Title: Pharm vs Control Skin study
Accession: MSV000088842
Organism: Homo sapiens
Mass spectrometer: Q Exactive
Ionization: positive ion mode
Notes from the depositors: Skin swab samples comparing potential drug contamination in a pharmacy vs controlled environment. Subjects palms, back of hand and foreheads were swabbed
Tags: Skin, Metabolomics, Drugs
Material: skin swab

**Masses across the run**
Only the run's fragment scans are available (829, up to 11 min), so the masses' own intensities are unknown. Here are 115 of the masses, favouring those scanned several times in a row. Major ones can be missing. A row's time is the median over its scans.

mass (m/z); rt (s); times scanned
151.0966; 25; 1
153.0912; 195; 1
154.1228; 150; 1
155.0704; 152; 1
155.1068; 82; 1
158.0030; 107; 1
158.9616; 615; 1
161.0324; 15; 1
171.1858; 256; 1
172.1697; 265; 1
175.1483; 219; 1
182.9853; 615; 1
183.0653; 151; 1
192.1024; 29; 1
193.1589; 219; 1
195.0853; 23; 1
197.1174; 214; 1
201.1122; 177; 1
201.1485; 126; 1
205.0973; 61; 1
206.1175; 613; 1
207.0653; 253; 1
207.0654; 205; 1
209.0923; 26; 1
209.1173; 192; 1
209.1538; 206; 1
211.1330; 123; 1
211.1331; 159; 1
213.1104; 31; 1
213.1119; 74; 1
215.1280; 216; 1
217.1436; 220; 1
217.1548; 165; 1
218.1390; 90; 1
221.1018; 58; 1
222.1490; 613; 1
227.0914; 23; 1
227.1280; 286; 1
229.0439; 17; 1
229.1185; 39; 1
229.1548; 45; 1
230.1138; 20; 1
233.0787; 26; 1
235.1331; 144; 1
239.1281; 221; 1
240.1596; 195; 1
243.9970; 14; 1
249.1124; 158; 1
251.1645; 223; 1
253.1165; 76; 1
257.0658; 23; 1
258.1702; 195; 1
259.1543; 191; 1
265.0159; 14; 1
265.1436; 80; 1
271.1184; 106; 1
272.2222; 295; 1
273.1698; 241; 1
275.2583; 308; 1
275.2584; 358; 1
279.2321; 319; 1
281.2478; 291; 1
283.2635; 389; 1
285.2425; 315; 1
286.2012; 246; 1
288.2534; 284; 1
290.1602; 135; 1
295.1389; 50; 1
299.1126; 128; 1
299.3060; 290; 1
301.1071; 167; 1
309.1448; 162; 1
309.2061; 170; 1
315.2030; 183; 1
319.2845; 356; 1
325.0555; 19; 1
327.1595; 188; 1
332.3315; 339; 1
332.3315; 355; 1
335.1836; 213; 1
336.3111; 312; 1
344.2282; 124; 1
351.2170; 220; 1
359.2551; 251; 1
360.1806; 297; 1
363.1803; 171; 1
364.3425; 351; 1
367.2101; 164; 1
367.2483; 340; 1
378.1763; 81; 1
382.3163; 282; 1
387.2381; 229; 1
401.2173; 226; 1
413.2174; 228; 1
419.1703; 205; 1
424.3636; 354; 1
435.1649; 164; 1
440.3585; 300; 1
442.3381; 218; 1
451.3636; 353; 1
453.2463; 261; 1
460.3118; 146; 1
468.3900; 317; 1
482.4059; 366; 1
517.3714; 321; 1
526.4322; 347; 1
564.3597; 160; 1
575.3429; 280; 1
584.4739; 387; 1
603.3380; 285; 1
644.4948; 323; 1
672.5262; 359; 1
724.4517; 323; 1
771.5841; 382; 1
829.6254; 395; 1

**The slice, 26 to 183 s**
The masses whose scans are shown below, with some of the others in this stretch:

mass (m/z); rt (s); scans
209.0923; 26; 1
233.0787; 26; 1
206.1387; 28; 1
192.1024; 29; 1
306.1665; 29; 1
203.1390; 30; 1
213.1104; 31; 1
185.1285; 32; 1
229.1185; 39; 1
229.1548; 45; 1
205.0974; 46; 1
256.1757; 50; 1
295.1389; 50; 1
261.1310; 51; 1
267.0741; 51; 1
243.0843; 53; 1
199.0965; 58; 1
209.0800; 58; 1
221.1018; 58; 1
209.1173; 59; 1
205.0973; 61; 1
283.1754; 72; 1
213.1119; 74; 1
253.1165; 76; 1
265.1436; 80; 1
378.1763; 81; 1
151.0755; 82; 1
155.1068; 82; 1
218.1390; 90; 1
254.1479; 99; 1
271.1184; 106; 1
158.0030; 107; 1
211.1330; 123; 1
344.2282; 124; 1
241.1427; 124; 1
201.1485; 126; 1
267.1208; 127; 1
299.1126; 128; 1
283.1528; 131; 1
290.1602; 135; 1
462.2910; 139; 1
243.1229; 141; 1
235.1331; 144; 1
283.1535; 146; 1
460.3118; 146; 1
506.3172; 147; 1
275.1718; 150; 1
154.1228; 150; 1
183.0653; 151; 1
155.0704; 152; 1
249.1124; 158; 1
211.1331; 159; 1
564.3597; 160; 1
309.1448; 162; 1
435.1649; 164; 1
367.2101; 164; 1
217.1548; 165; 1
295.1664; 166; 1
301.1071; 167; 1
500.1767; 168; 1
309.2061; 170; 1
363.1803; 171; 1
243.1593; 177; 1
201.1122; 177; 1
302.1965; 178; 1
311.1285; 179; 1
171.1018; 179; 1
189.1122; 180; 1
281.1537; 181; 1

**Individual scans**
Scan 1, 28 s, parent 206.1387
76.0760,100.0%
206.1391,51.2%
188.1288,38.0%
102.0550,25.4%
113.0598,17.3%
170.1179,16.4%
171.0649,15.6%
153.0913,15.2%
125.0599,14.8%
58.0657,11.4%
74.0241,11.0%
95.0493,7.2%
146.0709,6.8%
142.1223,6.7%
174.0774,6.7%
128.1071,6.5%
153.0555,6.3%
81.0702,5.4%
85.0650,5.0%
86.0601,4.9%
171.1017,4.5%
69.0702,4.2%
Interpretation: The ion is C9H20NO4+.

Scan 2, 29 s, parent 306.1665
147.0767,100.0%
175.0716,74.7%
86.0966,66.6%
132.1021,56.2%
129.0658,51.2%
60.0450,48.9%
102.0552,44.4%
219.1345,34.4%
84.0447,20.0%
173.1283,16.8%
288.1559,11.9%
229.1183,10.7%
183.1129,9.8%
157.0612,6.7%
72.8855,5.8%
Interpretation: Assigned product ions: 175.0716 C6H11N2O4+, 147.0767 C5H11N2O3+, 132.1021 C6H14NO2+, 129.0658 C5H9N2O2+, 86.0966 C5H12N+, 60.0450 C2H6NO+. Ion C12H24N3O6+, likely [M+H]+ of C12H23N3O6; structure open. Class: Polypeptides.
Chance of each structure for C12H23N3O6 [M+H]+:
- Ser-Ser-Leu, CC(C)CC(NC(=O)C(CO)NC(=O)C(N)CO)C(=O)O, p=0.49
- Ser-Ser-Ile, CCC(C)C(NC(=O)C(CO)NC(=O)C(N)CO)C(=O)O, p=0.10
- not listed, p=0.41

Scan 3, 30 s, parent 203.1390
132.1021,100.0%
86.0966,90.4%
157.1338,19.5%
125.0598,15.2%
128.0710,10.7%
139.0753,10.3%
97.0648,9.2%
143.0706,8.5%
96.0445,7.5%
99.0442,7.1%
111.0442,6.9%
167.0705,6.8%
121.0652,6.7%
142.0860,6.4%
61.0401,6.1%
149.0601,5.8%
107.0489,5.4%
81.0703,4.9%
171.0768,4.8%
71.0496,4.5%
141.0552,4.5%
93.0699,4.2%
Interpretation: Assigned product ions: 157.1338 C8H17N2O+, 132.1021 C6H14NO2+, 86.0966 C5H12N+. Ion C9H19N2O3+, likely [M+H]+ of C9H18N2O3; structure open. Class: Carboxylic acids and derivatives.
Chance of each structure for C9H18N2O3 [M+H]+:
- Ala-Leu, CC(C)CC(NC(=O)C(C)N)C(=O)O, p=0.46
- Ala-Ile, CCC(C)C(NC(=O)C(C)N)C(=O)O, p=0.08
- not listed, p=0.46

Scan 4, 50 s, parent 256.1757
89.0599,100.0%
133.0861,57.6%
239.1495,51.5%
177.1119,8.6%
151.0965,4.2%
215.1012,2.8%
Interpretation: C10H22O6, seen as [M+NH4]+; assigned to pentaethylene glycol, OCCOCCOCCOCCOCCO. Class: Organooxygen compounds.
Chance of each structure for C10H22O6 [M+NH4]+:
- pentaethylene glycol, OCCOCCOCCOCCOCCO, p=0.91
- not listed, p=0.09

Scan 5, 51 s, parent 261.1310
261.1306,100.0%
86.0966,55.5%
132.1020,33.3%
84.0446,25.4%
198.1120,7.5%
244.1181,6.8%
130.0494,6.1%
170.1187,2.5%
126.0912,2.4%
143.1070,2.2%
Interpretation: Elutes with scan 4, and the two masses fit one molecule, C10H22O6, as [M+NH4]+ there and [M+Na]+ here. Going by this scan only: Fragments with one fitting formula: 132.1020 C6H14NO2+, 86.0966 C5H12N+, 84.0446 C4H6NO+. Possible markers: 86.0966 (leucine or isoleucine immonium), 84.0446 (glutamate or glutamine fragment).

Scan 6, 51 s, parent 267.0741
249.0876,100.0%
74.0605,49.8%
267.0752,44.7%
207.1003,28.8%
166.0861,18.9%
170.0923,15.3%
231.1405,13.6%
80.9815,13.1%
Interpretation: Tentative composition C10H16KN2O4+. Another ion of the same compound would help confirm this.

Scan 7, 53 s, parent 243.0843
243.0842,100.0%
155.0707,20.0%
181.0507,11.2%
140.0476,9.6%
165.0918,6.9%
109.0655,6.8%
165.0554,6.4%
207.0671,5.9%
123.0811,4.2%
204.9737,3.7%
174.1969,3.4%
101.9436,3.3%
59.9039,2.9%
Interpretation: Ion C9H16NaO6+, likely [M+Na]+ of C9H16O6; structure open. Another ion of the same compound would help confirm this.

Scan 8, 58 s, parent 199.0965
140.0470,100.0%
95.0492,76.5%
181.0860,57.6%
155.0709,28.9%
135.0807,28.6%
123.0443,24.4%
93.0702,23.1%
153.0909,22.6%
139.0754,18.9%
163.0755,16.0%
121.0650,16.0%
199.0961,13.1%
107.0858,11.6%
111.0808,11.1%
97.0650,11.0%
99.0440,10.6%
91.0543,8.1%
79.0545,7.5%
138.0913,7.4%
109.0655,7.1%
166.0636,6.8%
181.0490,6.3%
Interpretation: Precursor loses H2O to 181.0860, CH2O2 to 153.0909, C2H4O2 to 139.0754, CH2O2 + H2O to 135.0807. Ion C10H15O4+, likely [M+H]+ of C10H14O4; structure open. A better scan would help confirm this.

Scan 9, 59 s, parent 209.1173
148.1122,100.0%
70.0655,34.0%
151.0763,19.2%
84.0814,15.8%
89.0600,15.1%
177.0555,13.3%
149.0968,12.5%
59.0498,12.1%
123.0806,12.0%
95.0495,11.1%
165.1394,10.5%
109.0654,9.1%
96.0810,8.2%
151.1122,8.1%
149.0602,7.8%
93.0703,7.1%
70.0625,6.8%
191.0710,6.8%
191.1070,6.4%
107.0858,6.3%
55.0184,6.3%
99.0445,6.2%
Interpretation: Precursor loses C2H4O2 to 149.0968. Fragments with one fitting formula: 148.1122 C10H14N+, 123.0806 C8H11O+, 95.0495 C6H7O+, 89.0600 C4H9O2+, 70.0655 C4H8N+. Possible markers: 89.0600 (polyethylene glycol unit), 70.0655 (proline immonium).

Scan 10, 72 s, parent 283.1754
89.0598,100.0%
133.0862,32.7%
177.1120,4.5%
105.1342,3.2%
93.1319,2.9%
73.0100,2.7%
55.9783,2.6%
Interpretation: [M+H]+ of C12H26O7, probably Hexaethylene glycol, OCCOCCOCCOCCOCCOCCO. Class: Organooxygen compounds.
Chance of each structure for C12H26O7 [M+H]+:
- Hexaethylene glycol, OCCOCCOCCOCCOCCOCCO, p=0.82
- not listed, p=0.18

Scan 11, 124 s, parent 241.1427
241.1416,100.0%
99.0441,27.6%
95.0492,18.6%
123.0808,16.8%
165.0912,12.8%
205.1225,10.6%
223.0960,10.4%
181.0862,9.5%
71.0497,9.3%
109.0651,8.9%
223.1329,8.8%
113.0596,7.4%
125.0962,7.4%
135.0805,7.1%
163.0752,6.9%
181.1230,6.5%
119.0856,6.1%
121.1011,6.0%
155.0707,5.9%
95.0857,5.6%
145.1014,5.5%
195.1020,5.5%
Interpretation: Precursor loses H2O to 223.1329, 2 H2O to 205.1225, C2H6O to 195.1020, C6H10O4 to 95.0857. Fragments with one fitting formula: 165.0912 C10H13O2+, 123.0808 C8H11O+, 99.0441 C5H7O2+, 95.0492 C6H7O+, 71.0497 C4H7O+.

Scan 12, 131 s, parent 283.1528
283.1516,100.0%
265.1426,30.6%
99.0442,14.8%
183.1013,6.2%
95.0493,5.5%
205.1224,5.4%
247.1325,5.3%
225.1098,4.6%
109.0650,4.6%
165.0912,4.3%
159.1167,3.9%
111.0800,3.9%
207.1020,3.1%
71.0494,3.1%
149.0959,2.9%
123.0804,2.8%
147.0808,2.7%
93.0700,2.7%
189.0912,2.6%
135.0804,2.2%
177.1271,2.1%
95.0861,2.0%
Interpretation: Precursor loses H2O to 265.1426, 2 H2O to 247.1325. Fragments with one fitting formula: 165.0912 C10H13O2+, 159.1167 C12H15+, 109.0650 C7H9O+, 99.0442 C5H7O2+, 95.0493 C6H7O+.

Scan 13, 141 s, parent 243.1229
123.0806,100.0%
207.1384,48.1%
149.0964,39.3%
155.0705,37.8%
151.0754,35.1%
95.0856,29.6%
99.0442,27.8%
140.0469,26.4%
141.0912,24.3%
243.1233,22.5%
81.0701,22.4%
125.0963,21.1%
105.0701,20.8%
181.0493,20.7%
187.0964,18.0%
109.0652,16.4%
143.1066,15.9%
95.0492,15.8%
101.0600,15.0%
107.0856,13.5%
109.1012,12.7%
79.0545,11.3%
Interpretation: Precursor loses C6H10O5 to 81.0701. Ion C12H19O5+, likely [M+H]+ of C12H18O5; structure open.

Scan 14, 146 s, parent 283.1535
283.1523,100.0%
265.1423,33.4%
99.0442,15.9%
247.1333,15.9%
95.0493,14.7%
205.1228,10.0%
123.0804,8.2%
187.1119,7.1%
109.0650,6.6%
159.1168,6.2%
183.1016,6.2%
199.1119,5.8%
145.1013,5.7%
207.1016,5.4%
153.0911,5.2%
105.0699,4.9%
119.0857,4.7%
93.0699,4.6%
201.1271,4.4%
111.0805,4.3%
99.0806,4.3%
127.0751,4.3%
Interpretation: Precursor loses H2O to 265.1423, 2 H2O to 247.1333. Fragments with one fitting formula: 159.1168 C12H15+, 123.0804 C8H11O+, 109.0650 C7H9O+, 99.0442 C5H7O2+, 95.0493 C6H7O+.

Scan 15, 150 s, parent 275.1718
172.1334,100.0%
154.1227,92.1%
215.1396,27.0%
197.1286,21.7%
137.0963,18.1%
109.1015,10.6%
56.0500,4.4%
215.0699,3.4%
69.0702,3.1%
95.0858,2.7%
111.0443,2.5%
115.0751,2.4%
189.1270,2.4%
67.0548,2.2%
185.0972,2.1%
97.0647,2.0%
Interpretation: Fragments with one fitting formula: 172.1334 C9H18NO2+, 154.1227 C9H16NO+, 137.0963 C9H13O+, 109.1015 C8H13+. Ranked ion formulas (unconfirmed): C11H23N4O4+ 0.66. The first would be C11H22N4O4 as [M+H]+.

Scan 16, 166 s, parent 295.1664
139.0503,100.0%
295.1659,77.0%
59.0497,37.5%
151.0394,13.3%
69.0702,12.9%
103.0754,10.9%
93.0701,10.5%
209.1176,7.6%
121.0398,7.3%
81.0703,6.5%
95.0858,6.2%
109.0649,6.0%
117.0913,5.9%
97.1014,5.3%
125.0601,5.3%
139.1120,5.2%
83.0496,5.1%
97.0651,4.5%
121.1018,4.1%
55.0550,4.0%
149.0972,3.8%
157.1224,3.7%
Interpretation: Tentative composition C15H23N2O4+. A better scan would help confirm this.

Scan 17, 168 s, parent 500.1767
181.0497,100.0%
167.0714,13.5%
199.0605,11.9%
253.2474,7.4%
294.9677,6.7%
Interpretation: Ion C22H30NO12+, likely [M+NH4]+ of C22H26O12; structure open.
Chance of each structure for C22H26O12 [M+NH4]+:
- 4-Hydroxy-2-methoxyphenol 1-O-(6-O-syringoyl)glucoside, COc1cc(O)ccc1OC1OC(COC(=O)c2cc(OC)c(O)c(OC)c2)C(O)C(O)C1O, p=0.39
- COc1cc(OC2OC(COC(=O)c3cc(OC)c(O)c(OC)c3)C(O)C(O)C2O)ccc1O, p=0.06
- COc1ccc(OC2OC(COC(=O)c3cc(OC)c(O)c(OC)c3)C(O)C(O)C2O)c(O)c1, p=0.04
- not listed, p=0.51

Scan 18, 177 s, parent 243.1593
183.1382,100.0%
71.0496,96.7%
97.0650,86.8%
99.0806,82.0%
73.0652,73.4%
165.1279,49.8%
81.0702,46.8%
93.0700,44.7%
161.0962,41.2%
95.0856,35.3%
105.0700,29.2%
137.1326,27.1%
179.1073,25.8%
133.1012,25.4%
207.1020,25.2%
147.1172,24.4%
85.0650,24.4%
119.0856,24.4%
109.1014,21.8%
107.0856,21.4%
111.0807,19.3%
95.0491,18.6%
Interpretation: Precursor loses C2H4O2 to 183.1382. Ion C13H23O4+, likely [M+H]+ of C13H22O4; structure open.

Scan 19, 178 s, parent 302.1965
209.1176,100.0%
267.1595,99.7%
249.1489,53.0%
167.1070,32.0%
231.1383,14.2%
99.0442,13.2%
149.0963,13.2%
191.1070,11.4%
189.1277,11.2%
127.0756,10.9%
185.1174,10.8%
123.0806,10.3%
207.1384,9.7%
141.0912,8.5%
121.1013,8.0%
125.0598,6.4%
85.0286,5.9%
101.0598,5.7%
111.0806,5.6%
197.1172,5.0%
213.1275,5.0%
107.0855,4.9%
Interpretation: Peaks explained: 267.1595 C15H23O4+, 209.1176 C12H17O3+. The ion is C15H28NO5+.

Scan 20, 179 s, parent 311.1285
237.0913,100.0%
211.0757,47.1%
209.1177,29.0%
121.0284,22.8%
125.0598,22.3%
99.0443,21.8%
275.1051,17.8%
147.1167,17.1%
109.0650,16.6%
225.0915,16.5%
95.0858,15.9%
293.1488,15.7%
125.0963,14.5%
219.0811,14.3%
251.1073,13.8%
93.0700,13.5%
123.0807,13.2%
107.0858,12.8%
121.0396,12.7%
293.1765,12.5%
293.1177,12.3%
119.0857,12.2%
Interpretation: The ion is C19H19O4+.

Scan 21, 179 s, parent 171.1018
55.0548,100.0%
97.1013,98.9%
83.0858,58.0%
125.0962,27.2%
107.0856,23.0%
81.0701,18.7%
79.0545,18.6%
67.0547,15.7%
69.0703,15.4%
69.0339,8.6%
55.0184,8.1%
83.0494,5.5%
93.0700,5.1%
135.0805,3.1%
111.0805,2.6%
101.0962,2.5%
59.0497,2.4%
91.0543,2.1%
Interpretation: Peaks explained: 125.0962 C8H13O+, 97.1013 C7H13+, 83.0858 C6H11+, 55.0548 C4H7+. The ion is C9H15O3+. Class: Lactones.

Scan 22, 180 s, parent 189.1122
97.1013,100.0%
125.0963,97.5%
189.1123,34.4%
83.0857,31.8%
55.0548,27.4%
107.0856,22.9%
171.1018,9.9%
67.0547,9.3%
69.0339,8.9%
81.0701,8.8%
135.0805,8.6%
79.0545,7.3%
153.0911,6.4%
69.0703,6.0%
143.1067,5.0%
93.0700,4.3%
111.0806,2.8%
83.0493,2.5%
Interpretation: Fragments: 125.0963 C8H13O+, 97.1013 C7H13+, 83.0857 C6H11+. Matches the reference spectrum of Azelaic acid. Formula C9H16O4, ion [M+H]+, structure O=C(O)CCCCCCCC(=O)O. Lipid shorthand: FA 9:1;O2. (Lipids and lipid-like molecules > Fatty Acyls)

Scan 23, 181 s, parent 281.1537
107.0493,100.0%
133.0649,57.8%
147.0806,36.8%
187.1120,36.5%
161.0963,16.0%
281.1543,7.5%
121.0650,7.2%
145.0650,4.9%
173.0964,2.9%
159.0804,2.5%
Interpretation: The ion is C19H21O2+.

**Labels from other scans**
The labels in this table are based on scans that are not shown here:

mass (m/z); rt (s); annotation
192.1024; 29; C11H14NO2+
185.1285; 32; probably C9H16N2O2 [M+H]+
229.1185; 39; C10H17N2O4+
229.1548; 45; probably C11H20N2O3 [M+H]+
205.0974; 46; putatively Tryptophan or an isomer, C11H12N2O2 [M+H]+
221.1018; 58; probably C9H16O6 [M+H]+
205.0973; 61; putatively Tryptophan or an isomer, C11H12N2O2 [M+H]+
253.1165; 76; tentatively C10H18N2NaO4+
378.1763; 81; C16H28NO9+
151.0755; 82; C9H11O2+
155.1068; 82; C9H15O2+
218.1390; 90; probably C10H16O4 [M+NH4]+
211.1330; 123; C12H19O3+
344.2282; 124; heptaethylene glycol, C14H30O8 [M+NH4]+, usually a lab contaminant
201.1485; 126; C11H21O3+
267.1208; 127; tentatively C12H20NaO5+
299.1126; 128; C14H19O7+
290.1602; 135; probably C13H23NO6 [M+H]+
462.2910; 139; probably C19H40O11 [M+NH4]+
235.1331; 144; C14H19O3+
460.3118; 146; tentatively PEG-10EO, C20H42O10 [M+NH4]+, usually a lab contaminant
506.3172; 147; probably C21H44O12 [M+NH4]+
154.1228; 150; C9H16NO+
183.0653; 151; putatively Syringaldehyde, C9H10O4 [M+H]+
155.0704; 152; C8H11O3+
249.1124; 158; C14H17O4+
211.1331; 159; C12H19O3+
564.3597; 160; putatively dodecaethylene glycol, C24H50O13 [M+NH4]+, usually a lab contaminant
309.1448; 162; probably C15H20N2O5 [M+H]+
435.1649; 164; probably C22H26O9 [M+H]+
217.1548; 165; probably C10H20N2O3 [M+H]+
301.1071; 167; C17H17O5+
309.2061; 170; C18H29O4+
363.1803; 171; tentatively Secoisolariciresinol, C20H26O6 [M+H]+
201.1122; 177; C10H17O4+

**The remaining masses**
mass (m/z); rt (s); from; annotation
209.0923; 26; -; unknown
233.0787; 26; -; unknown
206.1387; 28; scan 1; C9H20NO4+
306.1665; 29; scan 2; probably C12H23N3O6 [M+H]+
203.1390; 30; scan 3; probably C9H18N2O3 [M+H]+
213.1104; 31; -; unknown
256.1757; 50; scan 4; pentaethylene glycol, C10H22O6 [M+NH4]+, usually a lab contaminant
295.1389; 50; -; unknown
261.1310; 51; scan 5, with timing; probably [M+Na]+ of the molecule that gives 256.1757 (pentaethylene glycol), usually a lab contaminant
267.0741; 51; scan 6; tentatively C10H16KN2O4+
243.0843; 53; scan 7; probably C9H16O6 [M+Na]+
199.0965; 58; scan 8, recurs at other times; probably C10H14O4 [M+H]+ (perhaps background, or a peak's tail)
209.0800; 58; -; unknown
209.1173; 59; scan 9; unknown
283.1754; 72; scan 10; likely Hexaethylene glycol, C12H26O7 [M+H]+, usually a lab contaminant
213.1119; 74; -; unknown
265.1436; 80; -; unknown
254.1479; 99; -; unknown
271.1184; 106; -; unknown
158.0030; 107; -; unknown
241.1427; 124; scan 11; unknown
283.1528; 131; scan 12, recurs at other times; unknown (perhaps background, or a peak's tail)
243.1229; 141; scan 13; probably C12H18O5 [M+H]+
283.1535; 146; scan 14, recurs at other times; unknown (perhaps background, or a peak's tail)
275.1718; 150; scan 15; unknown
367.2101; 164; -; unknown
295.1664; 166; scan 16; tentatively C15H23N2O4+
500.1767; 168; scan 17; probably C22H26O12 [M+NH4]+
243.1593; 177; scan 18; probably C13H22O4 [M+H]+
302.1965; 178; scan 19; C15H28NO5+
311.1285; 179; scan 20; C19H19O4+
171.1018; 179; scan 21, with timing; probably [M+H-H2O]+ of the molecule that gives 189.1122 (putatively Azelaic acid)
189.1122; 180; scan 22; putatively Azelaic acid, C9H16O4 [M+H]+
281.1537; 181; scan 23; C19H21O2+

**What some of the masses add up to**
- At 50 s, 2 masses probably come from one molecule, pentaethylene glycol (C10H22O6), usually a lab contaminant: 256.1757 [M+NH4]+ and 261.1310 [M+Na]+.
- At 180 s, 2 masses probably come from one molecule, putatively Azelaic acid (C9H16O4): 189.1122 [M+H]+ and 171.1018 [M+H-H2O]+.